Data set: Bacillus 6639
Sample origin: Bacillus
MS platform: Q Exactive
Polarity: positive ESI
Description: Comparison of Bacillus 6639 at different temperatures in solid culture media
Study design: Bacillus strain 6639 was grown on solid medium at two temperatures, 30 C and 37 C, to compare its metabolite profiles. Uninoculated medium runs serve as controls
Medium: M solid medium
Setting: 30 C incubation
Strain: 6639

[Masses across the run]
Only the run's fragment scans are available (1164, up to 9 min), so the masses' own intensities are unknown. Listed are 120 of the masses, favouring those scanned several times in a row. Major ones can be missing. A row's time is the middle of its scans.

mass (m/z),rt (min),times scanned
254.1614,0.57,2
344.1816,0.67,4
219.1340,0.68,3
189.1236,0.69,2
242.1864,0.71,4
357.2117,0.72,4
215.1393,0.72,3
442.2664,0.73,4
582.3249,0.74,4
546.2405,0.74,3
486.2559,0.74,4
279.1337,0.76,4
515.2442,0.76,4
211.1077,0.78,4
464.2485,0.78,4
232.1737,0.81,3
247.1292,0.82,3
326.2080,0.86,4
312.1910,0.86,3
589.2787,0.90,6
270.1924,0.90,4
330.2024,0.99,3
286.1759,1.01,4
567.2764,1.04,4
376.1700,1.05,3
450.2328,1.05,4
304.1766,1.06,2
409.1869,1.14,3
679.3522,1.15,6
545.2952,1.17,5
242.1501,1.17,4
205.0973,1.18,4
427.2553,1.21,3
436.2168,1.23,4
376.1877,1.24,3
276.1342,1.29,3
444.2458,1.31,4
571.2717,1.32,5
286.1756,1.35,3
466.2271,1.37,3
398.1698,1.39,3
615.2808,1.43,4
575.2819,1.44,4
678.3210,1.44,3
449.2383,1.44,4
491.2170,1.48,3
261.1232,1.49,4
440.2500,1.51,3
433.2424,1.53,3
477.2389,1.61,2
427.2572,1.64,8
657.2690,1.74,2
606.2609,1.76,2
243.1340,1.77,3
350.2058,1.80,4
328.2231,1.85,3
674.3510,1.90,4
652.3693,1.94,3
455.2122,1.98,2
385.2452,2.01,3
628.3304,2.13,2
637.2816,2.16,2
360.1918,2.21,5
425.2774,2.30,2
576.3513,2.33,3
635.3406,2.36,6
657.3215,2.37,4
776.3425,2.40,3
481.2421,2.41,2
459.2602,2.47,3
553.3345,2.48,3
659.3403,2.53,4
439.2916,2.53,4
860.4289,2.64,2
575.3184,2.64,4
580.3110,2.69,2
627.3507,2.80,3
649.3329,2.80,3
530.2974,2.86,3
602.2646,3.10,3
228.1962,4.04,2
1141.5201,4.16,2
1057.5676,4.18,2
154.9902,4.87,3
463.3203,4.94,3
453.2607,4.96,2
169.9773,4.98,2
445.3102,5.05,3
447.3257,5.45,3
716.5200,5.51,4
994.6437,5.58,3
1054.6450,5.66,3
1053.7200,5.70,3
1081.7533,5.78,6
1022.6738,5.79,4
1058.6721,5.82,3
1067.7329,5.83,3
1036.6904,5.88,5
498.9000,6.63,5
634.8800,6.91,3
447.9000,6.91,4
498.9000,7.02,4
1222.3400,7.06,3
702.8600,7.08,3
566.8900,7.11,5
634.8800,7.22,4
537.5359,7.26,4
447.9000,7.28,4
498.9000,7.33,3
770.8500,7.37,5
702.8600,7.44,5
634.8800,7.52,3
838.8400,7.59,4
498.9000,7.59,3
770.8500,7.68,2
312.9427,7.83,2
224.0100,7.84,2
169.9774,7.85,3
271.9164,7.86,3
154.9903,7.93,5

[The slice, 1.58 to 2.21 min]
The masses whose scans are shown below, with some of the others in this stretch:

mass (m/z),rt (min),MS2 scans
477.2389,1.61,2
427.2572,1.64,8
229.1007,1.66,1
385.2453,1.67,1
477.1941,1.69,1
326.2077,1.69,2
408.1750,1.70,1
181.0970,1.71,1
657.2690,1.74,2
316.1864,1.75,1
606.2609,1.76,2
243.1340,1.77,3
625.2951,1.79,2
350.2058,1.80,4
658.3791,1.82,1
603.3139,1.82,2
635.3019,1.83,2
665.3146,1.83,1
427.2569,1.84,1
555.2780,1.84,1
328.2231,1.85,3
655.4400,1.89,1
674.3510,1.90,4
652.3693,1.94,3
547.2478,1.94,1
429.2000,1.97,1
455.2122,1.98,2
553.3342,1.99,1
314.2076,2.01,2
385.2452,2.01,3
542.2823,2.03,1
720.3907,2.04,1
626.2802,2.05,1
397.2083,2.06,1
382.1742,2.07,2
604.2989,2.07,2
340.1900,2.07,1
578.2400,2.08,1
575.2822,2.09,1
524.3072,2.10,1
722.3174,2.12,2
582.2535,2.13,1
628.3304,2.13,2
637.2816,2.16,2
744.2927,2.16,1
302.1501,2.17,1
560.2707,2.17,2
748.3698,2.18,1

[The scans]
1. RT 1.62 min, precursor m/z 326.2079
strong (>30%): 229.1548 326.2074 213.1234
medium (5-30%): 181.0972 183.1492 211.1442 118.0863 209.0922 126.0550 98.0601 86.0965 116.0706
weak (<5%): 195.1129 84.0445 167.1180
[M+H]+ of C16H27N3O4; a weak lead is Ile-Pro-Pro, CCC(C)C(N)C(=O)N1CCCC1C(=O)N1CCCC1C(=O)O or something close to it. (p = 0.50).
Peak formulas, by exact mass:
m/z 326.2074 precursor
m/z 229.1548 C11H21N2O3+
m/z 213.1234 C10H17N2O3+
m/z 211.1442 C11H19N2O2+
m/z 209.0922 C10H13N2O3+
m/z 195.1129 C10H15N2O2+
m/z 183.1492 C10H19N2O+
m/z 181.0972 C9H13N2O2+
m/z 126.0550 C6H8NO2+
m/z 118.0863 C5H12NO2+
m/z 116.0706 C5H10NO2+
m/z 98.0601 C5H8NO+
m/z 86.0965 C5H12N+
Possible structures for C16H27N3O4 [M+H]+ (probability):
Ile-Pro-Pro, CCC(C)C(N)C(=O)N1CCCC1C(=O)N1CCCC1C(=O)O 26%
Leu-Pro-Pro, CC(C)CC(N)C(=O)N1CCCC1C(=O)N1CCCC1C(=O)O 24%
not listed 50%

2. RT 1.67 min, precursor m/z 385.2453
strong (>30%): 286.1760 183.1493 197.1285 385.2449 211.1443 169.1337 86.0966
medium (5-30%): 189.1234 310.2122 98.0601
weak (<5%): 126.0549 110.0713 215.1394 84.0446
Ion C18H33N4O5+, likely [M+H]+ of C18H32N4O5; structure open. (p = 0.99). Likely class: Polypeptides.
Peak formulas, by exact mass:
m/z 385.2449 precursor
m/z 310.2122 C16H28N3O3+
m/z 286.1760 C13H24N3O4+
m/z 211.1443 C11H19N2O2+
m/z 197.1285 C10H17N2O2+
m/z 189.1234 C8H17N2O3+
m/z 183.1493 C10H19N2O+
m/z 169.1337 C9H17N2O+
m/z 126.0549 C6H8NO2+
m/z 110.0713 C5H8N3+
m/z 98.0601 C5H8NO+
m/z 86.0966 C5H12N+
Possible structures for C18H32N4O5 [M+H]+ (probability):
CC(C)CC(NC(=O)C1CCCN1C(=O)C(N)C(C)C)C(=O)NCC(=O)O (in silico) 15%
CCC(C)C(NC(=O)C1CCCN1C(=O)C(N)C(C)C)C(=O)NCC(=O)O (in silico) 4%
not listed 81%

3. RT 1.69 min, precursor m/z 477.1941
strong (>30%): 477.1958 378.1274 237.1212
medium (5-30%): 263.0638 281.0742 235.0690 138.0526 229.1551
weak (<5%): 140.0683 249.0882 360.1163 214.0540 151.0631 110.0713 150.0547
Ion C20H30N4NaO8+, likely [M+Na]+ of C20H30N4O8; structure open. (p = 0.95).
Peak formulas, by exact mass:
m/z 477.1958 precursor
m/z 378.1274 C15H21N3NaO7+
m/z 360.1163 C15H19N3NaO6+
m/z 281.0742 C10H14N2NaO6+
m/z 263.0638 C10H12N2NaO5+
m/z 237.1212 C10H18N2NaO3+
m/z 235.0690 C9H12N2NaO4+
m/z 229.1551 C11H21N2O3+
m/z 140.0683 C5H11NNaO2+
m/z 138.0526 C5H9NNaO2+
Possible structures for C20H30N4O8 [M+Na]+ (probability):
CC(C)C(NC(=O)C1CCCN1C(=O)C(CCC(=O)O)NC(=O)C1CCC(=O)N1)C(=O)O (in silico) 21%
not listed 79%

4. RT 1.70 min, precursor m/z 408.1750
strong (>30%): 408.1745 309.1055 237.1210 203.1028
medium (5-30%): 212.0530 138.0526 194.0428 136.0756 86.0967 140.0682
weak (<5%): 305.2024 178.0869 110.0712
Low-mass fragments fit 136.0756 C8H10NO+, 86.0967 C5H12N+. No confident formula. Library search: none.

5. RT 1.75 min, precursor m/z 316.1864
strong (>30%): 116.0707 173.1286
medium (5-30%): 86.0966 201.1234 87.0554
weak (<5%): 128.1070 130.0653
Ion C14H26N3O5+, likely [M+H]+ of C14H25N3O5; structure open. (p = 0.99). Likely class: Carboxylic acids and derivatives.
Peak formulas, by exact mass:
m/z 201.1234 C9H17N2O3+
m/z 173.1286 C8H17N2O2+
m/z 116.0707 C5H10NO2+
m/z 87.0554 C3H7N2O+
m/z 86.0966 C5H12N+
Possible structures for C14H25N3O5 [M+H]+ (probability):
Thr-Val-Pro, CC(C)C(NC(=O)C(N)C(C)O)C(=O)N1CCCC1C(=O)O 29%
Val-Thr-Pro, CC(C)C(N)C(=O)NC(C(=O)N1CCCC1C(=O)O)C(C)O 5%
Leu-Ser-Pro, CC(C)CC(N)C(=O)NC(CO)C(=O)N1CCCC1C(=O)O 4%
Ser-Leu-Pro, CC(C)CC(NC(=O)C(N)CO)C(=O)N1CCCC1C(=O)O 4%
not listed 58%

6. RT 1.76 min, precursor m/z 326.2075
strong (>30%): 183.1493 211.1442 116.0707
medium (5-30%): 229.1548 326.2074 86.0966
Ion C16H28N3O4+, likely [M+H]+ of C16H27N3O4; structure open. (p = 1.00).
Peak formulas, by exact mass:
m/z 326.2074 precursor
m/z 229.1548 C11H21N2O3+
m/z 211.1442 C11H19N2O2+
m/z 183.1493 C10H19N2O+
m/z 116.0707 C5H10NO2+
m/z 86.0966 C5H12N+
Possible structures for C16H27N3O4 [M+H]+ (probability):
Pro-Ile-Pro, CCC(C)C(NC(=O)C1CCCN1)C(=O)N1CCCC1C(=O)O 47%
Pro-Leu-Pro, CC(C)CC(NC(=O)C1CCCN1)C(=O)N1CCCC1C(=O)O 14%
not listed 39%

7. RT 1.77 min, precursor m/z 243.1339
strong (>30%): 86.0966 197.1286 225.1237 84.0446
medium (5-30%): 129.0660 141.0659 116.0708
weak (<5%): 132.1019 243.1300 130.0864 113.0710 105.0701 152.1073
Ion formula C11H19N2O4+; adduct and structure open. (p = 1.00). Likely class: Carboxylic acids and derivatives.
Peak formulas, by exact mass:
m/z 225.1237 C11H17N2O3+
m/z 197.1286 C10H17N2O2+
m/z 141.0659 C6H9N2O2+
m/z 132.1019 C6H14NO2+
m/z 129.0660 C5H9N2O2+
m/z 116.0708 C5H10NO2+
m/z 86.0966 C5H12N+
m/z 84.0446 C4H6NO+

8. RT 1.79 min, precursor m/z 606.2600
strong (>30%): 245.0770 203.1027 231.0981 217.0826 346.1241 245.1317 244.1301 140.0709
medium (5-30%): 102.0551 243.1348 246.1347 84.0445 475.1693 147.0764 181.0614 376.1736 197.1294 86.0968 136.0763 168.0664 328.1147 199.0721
Ion C24H40N5O13+, likely [M+H]+ of C24H39N5O13; structure open. (p = 0.93).
Peak formulas, by exact mass:
m/z 346.1241 C13H20N3O8+
m/z 328.1147 C13H18N3O7+
m/z 245.1317 C19H17+
m/z 245.0770 C9H13N2O6+
m/z 244.1301 C10H18N3O4+
m/z 243.1348 C11H19N2O4+
m/z 231.0981 C9H15N2O5+
m/z 217.0826 C8H13N2O5+
m/z 203.1027 C8H15N2O4+
m/z 199.0721 C8H11N2O4+
m/z 197.1294 C10H17N2O2+
m/z 181.0614 C8H9N2O3+
m/z 168.0664 C8H10NO3+
m/z 147.0764 C5H11N2O3+
m/z 140.0709 C7H10NO2+
m/z 136.0763 C8H10NO+
m/z 102.0551 C4H8NO2+
m/z 86.0968 C5H12N+
m/z 84.0445 C4H6NO+

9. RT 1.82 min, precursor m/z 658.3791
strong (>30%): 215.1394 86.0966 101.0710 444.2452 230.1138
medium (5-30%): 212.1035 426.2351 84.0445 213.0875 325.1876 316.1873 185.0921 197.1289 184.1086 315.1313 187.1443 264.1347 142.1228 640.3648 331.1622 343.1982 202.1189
Low-mass fragments fit 142.1228 C8H16NO+, 101.0710 C4H9N2O+, 86.0966 C5H12N+, 84.0445 C4H6NO+. No confident formula. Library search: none.

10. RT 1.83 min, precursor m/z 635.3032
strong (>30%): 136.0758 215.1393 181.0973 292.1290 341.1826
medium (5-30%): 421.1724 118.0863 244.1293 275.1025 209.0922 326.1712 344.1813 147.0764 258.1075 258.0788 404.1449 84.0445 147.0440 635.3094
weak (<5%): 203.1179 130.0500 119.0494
Ion C29H43N6O10+, likely [M+H]+ of C29H42N6O10; structure open. (p = 0.99). Likely class: Carboxylic acids and derivatives.
Peak formulas, by exact mass:
m/z 635.3094 precursor
m/z 421.1724 C19H25N4O7+
m/z 404.1449 C19H22N3O7+
m/z 344.1813 C15H26N3O6+
m/z 341.1826 C15H25N4O5+
m/z 326.1712 C15H24N3O5+
m/z 292.1290 C14H18N3O4+
m/z 275.1025 C14H15N2O4+
m/z 244.1293 C10H18N3O4+
m/z 215.1393 C10H19N2O3+
m/z 209.0922 C10H13N2O3+
m/z 203.1179 C12H15N2O+
m/z 181.0973 C9H13N2O2+
m/z 147.0764 C5H11N2O3+
m/z 147.0440 C9H7O2+
m/z 136.0758 C8H10NO+
m/z 118.0863 C5H12NO2+
m/z 84.0445 C4H6NO+
Possible structures for C29H42N6O10 [M+H]+ (probability):
CC(C)C(NC(=O)C1CCCN1C(=O)C(CCC(=O)O)NC(=O)C(CCC(N)=O)NC(=O)C(N)Cc1ccc(O)cc1)C(=O)O (in silico) 23%
not listed 77%

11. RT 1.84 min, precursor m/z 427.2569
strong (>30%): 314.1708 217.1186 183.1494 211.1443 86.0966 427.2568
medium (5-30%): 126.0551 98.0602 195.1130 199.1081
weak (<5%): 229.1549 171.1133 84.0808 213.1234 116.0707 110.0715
Ion C20H35N4O6+, likely [M+H]+ of C20H34N4O6; structure open. (p = 1.00). Likely class: Polypeptides.
Peak formulas, by exact mass:
m/z 427.2568 precursor
m/z 314.1708 C14H24N3O5+
m/z 229.1549 C11H21N2O3+
m/z 217.1186 C9H17N2O4+
m/z 211.1443 C11H19N2O2+
m/z 199.1081 C9H15N2O3+
m/z 195.1130 C10H15N2O2+
m/z 183.1494 C10H19N2O+
m/z 126.0551 C6H8NO2+
m/z 98.0602 C5H8NO+
m/z 86.0966 C5H12N+
Possible structures for C20H34N4O6 [M+H]+ (probability):
CC(C)CC(N)C(=O)N1CCCC1C(=O)N1CCCC1C(=O)NC(C(=O)O)C(C)O (in silico) 12%
CCC(C)C(N)C(=O)N1CCCC1C(=O)N1CCCC1C(=O)NC(C(=O)O)C(C)O (in silico) 8%
not listed 80%

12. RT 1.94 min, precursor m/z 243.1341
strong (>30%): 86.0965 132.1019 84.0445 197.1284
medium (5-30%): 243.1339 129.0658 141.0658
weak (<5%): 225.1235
Ion formula C11H19N2O4+; adduct and structure open. (p = 1.00). Likely class: Carboxylic acids and derivatives. May be an in-source fragment.
Peak formulas, by exact mass:
m/z 243.1339 precursor
m/z 197.1284 C10H17N2O2+
m/z 141.0658 C6H9N2O2+
m/z 132.1019 C6H14NO2+
m/z 129.0658 C5H9N2O2+
m/z 86.0965 C5H12N+
m/z 84.0445 C4H6NO+

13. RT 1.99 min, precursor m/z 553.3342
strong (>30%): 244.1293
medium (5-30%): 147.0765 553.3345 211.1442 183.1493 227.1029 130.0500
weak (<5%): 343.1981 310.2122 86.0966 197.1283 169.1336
[M+H]+ of C26H44N6O7; a weak lead is CC(C)CC(N)C(=O)N1CCCC1C(=O)NC(C(=O)N1CCCC1C(=O)NC(CCC(N)=O)C(=O)O)C(C)C or something close to it. (p = 0.54).
Peak formulas, by exact mass:
m/z 553.3345 precursor
m/z 343.1981 C15H27N4O5+
m/z 244.1293 C10H18N3O4+
m/z 227.1029 C10H15N2O4+
m/z 211.1442 C11H19N2O2+
m/z 183.1493 C10H19N2O+
m/z 147.0765 C5H11N2O3+
m/z 130.0500 C5H8NO3+

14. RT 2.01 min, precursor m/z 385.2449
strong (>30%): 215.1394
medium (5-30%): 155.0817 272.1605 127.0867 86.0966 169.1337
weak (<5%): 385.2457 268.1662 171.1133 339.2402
Ion formula C18H33N4O5+; adduct and structure open. (p = 1.00). Likely class: Polypeptides.
Peak formulas, by exact mass:
m/z 385.2457 precursor
m/z 272.1605 C12H22N3O4+
m/z 215.1394 C10H19N2O3+
m/z 169.1337 C9H17N2O+
m/z 155.0817 C7H11N2O2+
m/z 127.0867 C6H11N2O+
m/z 86.0966 C5H12N+

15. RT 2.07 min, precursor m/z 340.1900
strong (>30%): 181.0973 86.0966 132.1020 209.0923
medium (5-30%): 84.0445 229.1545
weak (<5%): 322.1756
Low-mass fragments fit 132.1020 C6H14NO2+, 86.0966 C5H12N+, 84.0445 C4H6NO+. No confident formula. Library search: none.

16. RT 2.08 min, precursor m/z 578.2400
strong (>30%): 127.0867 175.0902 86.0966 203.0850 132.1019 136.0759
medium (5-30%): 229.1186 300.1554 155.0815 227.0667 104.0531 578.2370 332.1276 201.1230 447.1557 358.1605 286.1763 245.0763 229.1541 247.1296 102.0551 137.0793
Low-mass fragments fit 155.0815 C7H11N2O2+, 136.0759 C8H10NO+, 132.1019 C6H14NO2+, 127.0867 C6H11N2O+, 102.0551 C4H8NO2+, 86.0966 C5H12N+. Formula candidates: C25H36N7O7S+, score 0.09. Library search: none.

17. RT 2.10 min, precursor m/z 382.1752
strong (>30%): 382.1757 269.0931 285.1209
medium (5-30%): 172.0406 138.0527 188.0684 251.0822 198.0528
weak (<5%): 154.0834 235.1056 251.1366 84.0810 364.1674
Ion C19H25N3NaO4+, likely [M+Na]+ of C19H25N3O4; structure open. This scan alone may not settle the call. (p = 0.82).
Peak formulas, by exact mass:
m/z 382.1757 precursor
m/z 285.1209 C14H18N2NaO3+
m/z 251.1366 C11H20N2NaO3+
m/z 235.1056 C10H16N2NaO3+
m/z 198.0528 C10H9NNaO2+
m/z 188.0684 C9H11NNaO2+
m/z 154.0834 C6H13NNaO2+
m/z 138.0527 C5H9NNaO2+
m/z 84.0810 C5H10N+
Possible structures for C19H25N3O4 [M+Na]+ (probability):
Pro-Pro-Phe, O=C(O)C(Cc1ccccc1)NC(=O)C1CCCN1C(=O)C1CCCN1 44%
not listed 56%

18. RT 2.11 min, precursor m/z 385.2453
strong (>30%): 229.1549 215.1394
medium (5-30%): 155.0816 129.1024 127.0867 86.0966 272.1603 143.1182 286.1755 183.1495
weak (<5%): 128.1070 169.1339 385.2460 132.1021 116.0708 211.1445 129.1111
Ion C18H33N4O5+, likely [M+H]+ of C18H32N4O5; structure open. (p = 0.98). Likely class: Polypeptides.
Peak formulas, by exact mass:
m/z 385.2460 precursor
m/z 286.1755 C13H24N3O4+
m/z 272.1603 C12H22N3O4+
m/z 229.1549 C11H21N2O3+
m/z 215.1394 C10H19N2O3+
m/z 183.1495 C10H19N2O+
m/z 169.1339 C9H17N2O+
m/z 155.0816 C7H11N2O2+
m/z 143.1182 C7H15N2O+
m/z 129.1024 C6H13N2O+
m/z 128.1070 C7H14NO+
m/z 127.0867 C6H11N2O+
m/z 86.0966 C5H12N+
Possible structures for C18H32N4O5 [M+H]+ (probability):
CCC(C)C(NC(=O)C1CCCN1C(=O)CNC(=O)C(N)C(C)C)C(=O)O (in silico) 12%
CC(C)CC(NC(=O)C1CCCN1C(=O)CNC(=O)C(N)C(C)C)C(=O)O (in silico) 7%
not listed 81%

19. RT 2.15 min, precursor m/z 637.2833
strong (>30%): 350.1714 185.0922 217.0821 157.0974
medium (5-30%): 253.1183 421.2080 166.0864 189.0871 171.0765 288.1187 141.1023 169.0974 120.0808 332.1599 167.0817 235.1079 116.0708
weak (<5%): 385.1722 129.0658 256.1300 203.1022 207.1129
Ion C28H41N6O11+, likely [M+H]+ of C28H40N6O11; structure open. (p = 0.99). Likely class: Polypeptides.
Peak formulas, by exact mass:
m/z 350.1714 C17H24N3O5+
m/z 332.1599 C17H22N3O4+
m/z 288.1187 C11H18N3O6+
m/z 253.1183 C12H17N2O4+
m/z 235.1079 C12H15N2O3+
m/z 217.0821 C8H13N2O5+
m/z 189.0871 C7H13N2O4+
m/z 185.0922 C8H13N2O3+
m/z 171.0765 C7H11N2O3+
m/z 169.0974 C8H13N2O2+
m/z 167.0817 C8H11N2O2+
m/z 166.0864 C9H12NO2+
m/z 157.0974 C7H13N2O2+
m/z 141.1023 C7H13N2O+
m/z 129.0658 C5H9N2O2+
m/z 120.0808 C8H10N+
m/z 116.0708 C5H10NO2+
Possible structures for C28H40N6O11 [M+H]+ (probability):
CC(NC(=O)C(CC(=O)O)NC(=O)C(N)C(C)O)C(=O)N1CCCC1C(=O)NC(CO)C(=O)NC(Cc1ccccc1)C(=O)O (in silico) 10%
not listed 90%

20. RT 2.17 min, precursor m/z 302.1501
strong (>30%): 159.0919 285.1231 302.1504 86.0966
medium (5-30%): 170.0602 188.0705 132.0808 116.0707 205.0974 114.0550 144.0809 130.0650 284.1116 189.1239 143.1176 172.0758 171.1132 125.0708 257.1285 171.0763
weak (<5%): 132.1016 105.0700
Formula C16H19N3O3, ion [M+H]+. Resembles trp-pro (NC(Cc1c[nH]c2ccccc12)C(=O)N1CCCC1C(=O)O) but not peak for peak; possibly an isomer. (Organic acids and derivatives > Carboxylic acids and derivatives).
Peak formulas, by exact mass:
m/z 302.1504 precursor
m/z 285.1231 C16H17N2O3+
m/z 257.1285 C15H17N2O2+
m/z 170.0602 C11H8NO+
m/z 159.0919 C10H11N2+
m/z 144.0809 C10H10N+
m/z 132.0808 C9H10N+

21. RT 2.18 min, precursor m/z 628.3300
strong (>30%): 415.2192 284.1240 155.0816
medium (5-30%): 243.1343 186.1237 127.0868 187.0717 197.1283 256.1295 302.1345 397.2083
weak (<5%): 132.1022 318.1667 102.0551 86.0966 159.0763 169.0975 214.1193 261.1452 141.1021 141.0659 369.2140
Ion C27H46N7O10+, likely [M+H]+ of C27H45N7O10; structure open. (p = 0.98).
Peak formulas, by exact mass:
m/z 415.2192 C18H31N4O7+
m/z 302.1345 C12H20N3O6+
m/z 284.1240 C12H18N3O5+
m/z 256.1295 C11H18N3O4+
m/z 243.1343 C11H19N2O4+
m/z 197.1283 C10H17N2O2+
m/z 187.0717 C7H11N2O4+
m/z 186.1237 C8H16N3O2+
m/z 155.0816 C7H11N2O2+
m/z 132.1022 C6H14NO2+
m/z 127.0868 C6H11N2O+
Possible structures for C27H45N7O10 [M+H]+ (probability):
CCC(C)C(NC(=O)C(CCC(=O)O)NC(=O)CNC(=O)C1CCCN1C(=O)C(NC(=O)C(N)CC(N)=O)C(C)C)C(=O)O (in silico) 8%
CC(C)CC(NC(=O)C(CCC(=O)O)NC(=O)CNC(=O)C1CCCN1C(=O)C(NC(=O)C(N)CC(N)=O)C(C)C)C(=O)O (in silico) 3%
not listed 89%

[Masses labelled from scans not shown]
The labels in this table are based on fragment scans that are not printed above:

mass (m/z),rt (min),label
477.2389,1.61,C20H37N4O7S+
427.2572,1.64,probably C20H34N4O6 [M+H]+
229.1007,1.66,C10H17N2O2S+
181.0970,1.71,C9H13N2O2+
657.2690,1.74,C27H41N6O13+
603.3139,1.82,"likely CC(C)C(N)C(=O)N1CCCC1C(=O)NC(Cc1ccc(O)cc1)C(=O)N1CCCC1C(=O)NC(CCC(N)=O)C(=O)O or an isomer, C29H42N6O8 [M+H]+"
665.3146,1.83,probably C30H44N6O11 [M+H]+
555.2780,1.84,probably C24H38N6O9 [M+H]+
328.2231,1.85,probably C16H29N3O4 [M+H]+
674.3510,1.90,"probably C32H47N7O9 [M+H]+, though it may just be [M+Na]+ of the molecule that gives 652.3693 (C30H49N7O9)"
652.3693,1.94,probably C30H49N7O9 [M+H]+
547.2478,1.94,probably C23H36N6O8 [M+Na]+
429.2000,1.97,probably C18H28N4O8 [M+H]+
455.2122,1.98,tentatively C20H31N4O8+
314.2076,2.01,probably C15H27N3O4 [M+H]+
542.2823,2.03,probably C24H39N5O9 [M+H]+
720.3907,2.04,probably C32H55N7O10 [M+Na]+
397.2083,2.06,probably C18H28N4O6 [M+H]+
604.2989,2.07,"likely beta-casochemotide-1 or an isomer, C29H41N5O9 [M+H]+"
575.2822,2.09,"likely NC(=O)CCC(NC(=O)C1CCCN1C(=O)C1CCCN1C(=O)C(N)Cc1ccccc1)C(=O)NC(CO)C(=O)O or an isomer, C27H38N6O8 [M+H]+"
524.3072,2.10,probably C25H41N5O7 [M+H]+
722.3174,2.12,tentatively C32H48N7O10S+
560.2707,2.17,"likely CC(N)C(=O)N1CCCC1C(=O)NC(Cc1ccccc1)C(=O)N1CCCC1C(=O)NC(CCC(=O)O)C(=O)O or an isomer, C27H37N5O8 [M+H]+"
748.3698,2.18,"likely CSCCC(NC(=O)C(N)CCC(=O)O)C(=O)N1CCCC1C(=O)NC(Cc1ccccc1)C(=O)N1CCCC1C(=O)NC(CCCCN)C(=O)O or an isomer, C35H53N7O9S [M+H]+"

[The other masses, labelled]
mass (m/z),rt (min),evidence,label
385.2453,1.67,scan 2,probably C18H32N4O5 [M+H]+
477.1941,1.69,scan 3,probably C20H30N4O8 [M+Na]+
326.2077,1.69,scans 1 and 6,"tentatively Ile-Pro-Pro or an isomer, C16H27N3O4 [M+H]+"
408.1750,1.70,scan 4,unknown
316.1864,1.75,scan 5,probably C14H25N3O5 [M+H]+
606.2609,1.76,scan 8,probably C24H39N5O13 [M+H]+
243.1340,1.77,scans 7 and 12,C11H19N2O4+
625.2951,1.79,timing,probably [M+Na]+ of the molecule that gives 603.3139 (C29H42N6O8)
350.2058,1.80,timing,probably [M+Na]+ of the molecule that gives 328.2231 (C16H29N3O4)
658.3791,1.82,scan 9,unknown
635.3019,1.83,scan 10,probably C29H42N6O10 [M+H]+
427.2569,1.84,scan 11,probably C20H34N4O6 [M+H]+
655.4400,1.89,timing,probably [2M+H]+ of the molecule that gives 328.2231 (C16H29N3O4)
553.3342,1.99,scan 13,"tentatively CC(C)CC(N)C(=O)N1CCCC1C(=O)NC(C(=O)N1CCCC1C(=O)NC(CCC(N)=O)C(=O)O)C(C)C or an isomer, C26H44N6O7 [M+H]+"
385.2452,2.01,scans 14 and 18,probably C18H32N4O5 [M+H]+
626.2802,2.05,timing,probably [M+Na]+ of the molecule that gives 604.2989 (likely beta-casochemotide-1 or an isomer)
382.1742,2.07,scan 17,probably C19H25N3O4 [M+Na]+
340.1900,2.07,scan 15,unknown
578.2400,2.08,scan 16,unknown
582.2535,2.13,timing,probably [M+Na]+ of the molecule that gives 560.2707 (C27H37N5O8)
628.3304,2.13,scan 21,probably C27H45N7O10 [M+H]+
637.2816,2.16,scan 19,probably C28H40N6O11 [M+H]+
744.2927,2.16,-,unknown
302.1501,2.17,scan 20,"tentatively trp-pro or an isomer, C16H19N3O3 [M+H]+"

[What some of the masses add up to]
- At 1.82 min, 2 masses probably come from one molecule, likely CC(C)C(N)C(=O)N1CCCC1C(=O)NC(Cc1ccc(O)cc1)C(=O)N1CCCC1C(=O)NC(CCC(N)=O)C(=O)O or an isomer (C29H42N6O8): 603.3139 [M+H]+ and 625.2951 [M+Na]+.
- At 1.85 min, 3 masses probably come from one molecule, C16H29N3O4: 328.2231 [M+H]+, 350.2058 [M+Na]+ and 655.4400 [2M+H]+.
- At 2.07 min, 2 masses probably come from one molecule, likely beta-casochemotide-1 or an isomer (C29H41N5O9): 604.2989 [M+H]+ and 626.2802 [M+Na]+.
- At 2.17 min, 2 masses probably come from one molecule, likely CC(N)C(=O)N1CCCC1C(=O)NC(Cc1ccccc1)C(=O)N1CCCC1C(=O)NC(CCC(=O)O)C(=O)O or an isomer (C27H37N5O8): 560.2707 [M+H]+ and 582.2535 [M+Na]+.